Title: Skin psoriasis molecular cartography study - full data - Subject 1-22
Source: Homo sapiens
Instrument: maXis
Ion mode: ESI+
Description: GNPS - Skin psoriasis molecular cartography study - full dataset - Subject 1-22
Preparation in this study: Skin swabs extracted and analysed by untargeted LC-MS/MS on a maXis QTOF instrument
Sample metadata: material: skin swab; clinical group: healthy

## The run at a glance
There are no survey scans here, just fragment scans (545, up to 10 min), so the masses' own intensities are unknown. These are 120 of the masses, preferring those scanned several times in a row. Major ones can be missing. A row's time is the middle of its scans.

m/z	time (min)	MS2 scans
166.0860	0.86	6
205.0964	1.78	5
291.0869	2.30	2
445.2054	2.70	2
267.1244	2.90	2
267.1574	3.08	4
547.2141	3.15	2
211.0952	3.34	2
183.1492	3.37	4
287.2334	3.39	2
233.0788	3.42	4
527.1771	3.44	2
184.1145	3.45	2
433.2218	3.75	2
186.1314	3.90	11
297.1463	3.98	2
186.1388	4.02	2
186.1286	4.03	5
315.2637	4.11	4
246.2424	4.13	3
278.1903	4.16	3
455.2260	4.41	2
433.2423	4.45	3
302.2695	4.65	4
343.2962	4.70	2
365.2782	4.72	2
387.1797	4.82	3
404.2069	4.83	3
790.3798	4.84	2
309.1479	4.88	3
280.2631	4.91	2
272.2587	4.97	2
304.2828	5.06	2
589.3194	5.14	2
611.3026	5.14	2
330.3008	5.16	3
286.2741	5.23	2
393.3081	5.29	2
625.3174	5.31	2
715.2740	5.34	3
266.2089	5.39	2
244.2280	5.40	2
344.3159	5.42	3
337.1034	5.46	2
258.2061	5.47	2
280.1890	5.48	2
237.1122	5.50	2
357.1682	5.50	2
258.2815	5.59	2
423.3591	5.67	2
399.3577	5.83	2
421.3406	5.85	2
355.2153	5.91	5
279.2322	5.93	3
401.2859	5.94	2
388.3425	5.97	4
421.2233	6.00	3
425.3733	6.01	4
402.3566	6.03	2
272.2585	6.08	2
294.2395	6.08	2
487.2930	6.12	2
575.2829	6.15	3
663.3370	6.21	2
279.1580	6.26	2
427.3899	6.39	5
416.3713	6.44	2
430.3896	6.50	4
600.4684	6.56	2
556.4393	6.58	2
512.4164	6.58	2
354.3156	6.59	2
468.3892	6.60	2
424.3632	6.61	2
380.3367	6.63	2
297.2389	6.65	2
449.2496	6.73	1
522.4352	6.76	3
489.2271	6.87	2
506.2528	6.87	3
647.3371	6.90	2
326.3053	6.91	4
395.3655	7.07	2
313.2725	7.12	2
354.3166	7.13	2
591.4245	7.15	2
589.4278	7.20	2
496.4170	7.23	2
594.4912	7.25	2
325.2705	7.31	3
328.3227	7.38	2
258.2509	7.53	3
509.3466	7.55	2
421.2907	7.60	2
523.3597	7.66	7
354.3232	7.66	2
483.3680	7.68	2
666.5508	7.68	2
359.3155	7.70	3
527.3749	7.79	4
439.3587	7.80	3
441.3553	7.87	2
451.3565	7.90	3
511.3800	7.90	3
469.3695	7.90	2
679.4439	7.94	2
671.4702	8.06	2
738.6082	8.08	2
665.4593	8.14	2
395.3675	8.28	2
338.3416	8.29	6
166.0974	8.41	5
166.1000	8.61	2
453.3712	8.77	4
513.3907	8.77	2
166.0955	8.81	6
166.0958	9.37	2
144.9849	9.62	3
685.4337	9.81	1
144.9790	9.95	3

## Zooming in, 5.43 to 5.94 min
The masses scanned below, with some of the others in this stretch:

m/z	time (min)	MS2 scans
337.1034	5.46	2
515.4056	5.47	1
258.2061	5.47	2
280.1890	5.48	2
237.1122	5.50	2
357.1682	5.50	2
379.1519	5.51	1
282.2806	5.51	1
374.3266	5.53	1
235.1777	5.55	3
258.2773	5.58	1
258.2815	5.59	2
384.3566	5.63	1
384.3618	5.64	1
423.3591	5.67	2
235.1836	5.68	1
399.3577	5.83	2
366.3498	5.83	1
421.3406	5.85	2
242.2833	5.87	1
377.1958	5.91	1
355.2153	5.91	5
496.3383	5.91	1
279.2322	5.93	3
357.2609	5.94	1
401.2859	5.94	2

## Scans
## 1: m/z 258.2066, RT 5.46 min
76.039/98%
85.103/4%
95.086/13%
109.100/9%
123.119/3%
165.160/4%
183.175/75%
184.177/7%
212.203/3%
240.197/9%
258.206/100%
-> Tentative: N-Lauroylglycine (C14H27NO3, [M+H]+), CCCCCCCCCCCC(=O)NCC(=O)O, or a close isomer. Chain, branch and double-bond positions are not determined. Belongs to Organic acids and derivatives / Carboxylic acids and derivatives.
Peak assignments:
76.039 C2H6NO2+
95.086 C7H11+
109.100 C8H13+
183.175 C12H23O+ (loss of C2H5NO2)
258.206 C14H28NO3+ (precursor)

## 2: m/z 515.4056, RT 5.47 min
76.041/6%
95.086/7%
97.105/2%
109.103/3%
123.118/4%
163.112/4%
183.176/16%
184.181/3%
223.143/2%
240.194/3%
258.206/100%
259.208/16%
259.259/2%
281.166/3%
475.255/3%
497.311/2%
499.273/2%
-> Appears at about the same time as scan 1, and together they fit one molecule, C14H27NO3, as [M+H]+ there and [2M+H]+ here. [2M+H]+ of C14H27NO3; a weak lead is N-Lauroylglycine, CCCCCCCCCCCC(=O)NCC(=O)O or something close to it. This ion alone may not settle the call. (p = 0.62).
Peak assignments:
95.086 C7H11+
258.206 C14H28NO3+

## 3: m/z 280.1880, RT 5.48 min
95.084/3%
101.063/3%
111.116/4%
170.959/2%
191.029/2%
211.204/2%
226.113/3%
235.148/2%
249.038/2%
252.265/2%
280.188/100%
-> Elutes with scan 1, and the two masses fit one molecule, C14H27NO3, as [M+H]+ there and [M+Na]+ here. That would make the ion C14H27NNaO3+.

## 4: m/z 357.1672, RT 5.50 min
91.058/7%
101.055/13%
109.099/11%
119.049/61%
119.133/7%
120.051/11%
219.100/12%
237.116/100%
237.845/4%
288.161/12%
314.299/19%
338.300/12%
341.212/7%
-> Best ion formula, uncertain: C21H25O5+. A better scan would help confirm this. Much of the strong signal is not assigned to this ion.

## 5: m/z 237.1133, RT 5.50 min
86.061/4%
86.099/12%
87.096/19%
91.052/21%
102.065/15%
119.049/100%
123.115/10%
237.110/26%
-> Likely formula C13H16O4 ([M+H]+, ion C13H17O4+). (p = 0.80).
Peak assignments:
119.049 C8H7O+
237.110 C13H17O4+ (precursor)

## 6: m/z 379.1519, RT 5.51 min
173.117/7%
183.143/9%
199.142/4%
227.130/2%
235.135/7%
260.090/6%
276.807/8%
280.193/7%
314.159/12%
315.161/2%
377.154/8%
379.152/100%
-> Best ion formula, uncertain: C21H24NaO5+. This ion alone may not settle the call.

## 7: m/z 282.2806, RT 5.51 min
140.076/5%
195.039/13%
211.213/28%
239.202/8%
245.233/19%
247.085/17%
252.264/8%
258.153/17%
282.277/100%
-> Ion formula C18H36NO+; adduct and structure open. A better scan would help confirm this.

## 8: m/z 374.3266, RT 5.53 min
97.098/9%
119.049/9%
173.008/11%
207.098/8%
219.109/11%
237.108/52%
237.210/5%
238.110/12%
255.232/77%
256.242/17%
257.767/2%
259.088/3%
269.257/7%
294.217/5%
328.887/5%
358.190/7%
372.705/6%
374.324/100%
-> Best ion formula, uncertain: C21H44NO4+. A better scan would help confirm this.

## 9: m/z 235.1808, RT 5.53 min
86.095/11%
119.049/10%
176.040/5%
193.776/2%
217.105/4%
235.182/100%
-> Best ion formula, uncertain: C14H23N2O+. A better scan would help confirm this.

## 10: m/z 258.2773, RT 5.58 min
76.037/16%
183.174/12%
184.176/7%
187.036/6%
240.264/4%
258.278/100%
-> Ion formula C16H36NO+; adduct and structure open. A better scan would help confirm this.

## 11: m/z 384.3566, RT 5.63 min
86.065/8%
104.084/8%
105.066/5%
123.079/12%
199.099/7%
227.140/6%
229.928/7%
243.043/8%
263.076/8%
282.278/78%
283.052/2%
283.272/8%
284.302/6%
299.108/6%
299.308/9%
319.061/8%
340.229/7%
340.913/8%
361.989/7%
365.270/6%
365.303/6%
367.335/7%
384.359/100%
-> Best ion formula, uncertain: C22H46N3O2+. A better scan would help confirm this. (p = 0.79).
Candidates for C22H45N3O2 [M+H]+, with the chance of each:
2-(4-aminobutanoylamino)-2-ethylhexadecanamide, CCCCCCCCCCCCCCC(CC)(NC(=O)CCCN)C(N)=O 0.13
other 0.87
Peak assignments:
105.066 C3H9N2O2+
123.079 C6H9N3+•
282.278 C18H36NO+
384.359 C22H46N3O2+ (precursor)

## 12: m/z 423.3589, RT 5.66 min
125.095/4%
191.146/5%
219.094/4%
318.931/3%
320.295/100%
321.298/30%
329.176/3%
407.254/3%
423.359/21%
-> Best ion formula, uncertain: C25H47N2O3+. A better scan would help confirm this. (p = 0.72).
Candidates for C25H46N2O3 [M+H]+, with the chance of each:
CCCCCC=CCC=CCCCCCCCC(=O)NCCC[N+](C)(C)CC(=O)[O-] 0.28
other 0.72
Peak assignments:
320.295 C21H38NO+
423.359 C25H47N2O3+ (precursor)

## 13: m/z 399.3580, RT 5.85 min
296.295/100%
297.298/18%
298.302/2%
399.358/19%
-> [M+H]+ of C23H46N2O3; probably pendecamaine, CCCCCCCCCCCCCCCC(=O)NCCC[N+](C)(C)CC(=O)[O-] or a near isomer. (p = 0.80). Likely class: Carboxylic acids and derivatives.
Peak assignments:
296.295 C19H38NO+
399.358 C23H47N2O3+ (precursor)

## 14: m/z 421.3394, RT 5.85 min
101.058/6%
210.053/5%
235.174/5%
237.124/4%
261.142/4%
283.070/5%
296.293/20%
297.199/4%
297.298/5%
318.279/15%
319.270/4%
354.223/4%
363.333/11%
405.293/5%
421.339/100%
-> Elutes with scan 13, and the two masses fit one molecule, C23H46N2O3, as [M+H]+ there and [M+Na]+ here. So this ion is probably C23H46N2NaO3+.
Candidates for C23H46N2O3 [M+Na]+, with the chance of each:
pendecamaine, CCCCCCCCCCCCCCCC(=O)NCCC[N+](C)(C)CC(=O)[O-] 0.46
other 0.54
Peak assignments:
101.058 C5H9O2+
296.293 C19H38NO+
319.270 C18H36N2NaO+
363.333 C21H44N2NaO+ (loss of C2H2O2)
421.339 C23H46N2NaO3+ (precursor)

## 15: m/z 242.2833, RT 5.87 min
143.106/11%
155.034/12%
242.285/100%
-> Best ion formula, uncertain: C16H36N+. A better scan would help confirm this.

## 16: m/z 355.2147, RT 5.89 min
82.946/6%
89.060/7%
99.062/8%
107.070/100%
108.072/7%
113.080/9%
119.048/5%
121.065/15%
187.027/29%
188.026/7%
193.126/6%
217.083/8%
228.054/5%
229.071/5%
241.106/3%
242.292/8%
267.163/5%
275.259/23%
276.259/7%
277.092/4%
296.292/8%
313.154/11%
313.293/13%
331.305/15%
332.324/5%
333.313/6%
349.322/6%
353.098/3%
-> [M+H]+ of C16H34O6S; probably 2-(2-dodecoxyethoxy)ethyl hydrogen sulfate, CCCCCCCCCCCCOCCOCCOS(=O)(=O)O or a near isomer. (p = 0.71). Likely class: Organic sulfuric acids and derivatives. A better scan would help confirm this.
Peak assignments:
89.060 C4H9O2+
107.070 C4H11O3+
119.048 C8H7O+
121.065 C8H9O+
187.027 C4H11O6S+
193.126 C9H21O2S+
267.163 C12H27O4S+ (loss of C4H8O2)
275.259 C16H35O3+ (loss of SO3)

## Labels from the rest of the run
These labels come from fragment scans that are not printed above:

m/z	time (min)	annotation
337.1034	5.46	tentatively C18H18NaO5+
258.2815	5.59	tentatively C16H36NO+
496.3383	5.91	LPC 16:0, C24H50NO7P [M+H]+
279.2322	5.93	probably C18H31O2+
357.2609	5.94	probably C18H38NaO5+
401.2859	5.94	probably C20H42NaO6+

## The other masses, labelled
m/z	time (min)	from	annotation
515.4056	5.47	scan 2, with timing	probably [2M+H]+ of the molecule that gives 258.2061 (tentatively N-Lauroylglycine or an isomer)
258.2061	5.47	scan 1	tentatively N-Lauroylglycine or an isomer, C14H27NO3 [M+H]+
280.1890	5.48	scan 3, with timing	probably [M+Na]+ of the molecule that gives 258.2061 (tentatively N-Lauroylglycine or an isomer)
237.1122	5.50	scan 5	probably C13H16O4 [M+H]+
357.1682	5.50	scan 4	tentatively C21H25O5+ (the spectrum may be mixed)
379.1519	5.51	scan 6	tentatively C21H24NaO5+
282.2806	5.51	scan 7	probably C18H36NO+
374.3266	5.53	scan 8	tentatively C21H44NO4+
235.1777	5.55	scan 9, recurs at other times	tentatively C14H23N2O+ (perhaps background, or a peak's tail)
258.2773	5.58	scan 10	probably C16H36NO+
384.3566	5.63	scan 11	tentatively C22H46N3O2+
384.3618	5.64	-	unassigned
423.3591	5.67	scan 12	tentatively C25H47N2O3+
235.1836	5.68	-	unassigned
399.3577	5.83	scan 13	likely pendecamaine or an isomer, C23H46N2O3 [M+H]+, usually a lab contaminant
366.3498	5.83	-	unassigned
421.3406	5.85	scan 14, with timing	probably [M+Na]+ of the molecule that gives 399.3577 (likely pendecamaine or an isomer), usually a lab contaminant
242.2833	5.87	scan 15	tentatively C16H36N+
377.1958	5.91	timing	probably [M+Na]+ of the molecule that gives 355.2153 (likely 2-(2-dodecoxyethoxy)ethyl hydrogen sulfate or an isomer), usually a lab contaminant
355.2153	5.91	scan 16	likely 2-(2-dodecoxyethoxy)ethyl hydrogen sulfate or an isomer, C16H34O6S [M+H]+, usually a lab contaminant

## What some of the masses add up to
- At 5.47 min, 3 masses probably come from one molecule, tentatively N-Lauroylglycine or an isomer (C14H27NO3): 258.2061 [M+H]+, 280.1890 [M+Na]+ and 515.4056 [2M+H]+.
- At 5.83 min, 2 masses probably come from one molecule, likely pendecamaine or an isomer (C23H46N2O3), usually a lab contaminant: 399.3577 [M+H]+ and 421.3406 [M+Na]+.
- At 5.91 min, 2 masses probably come from one molecule, likely 2-(2-dodecoxyethoxy)ethyl hydrogen sulfate or an isomer (C16H34O6S), usually a lab contaminant: 355.2153 [M+H]+ and 377.1958 [M+Na]+.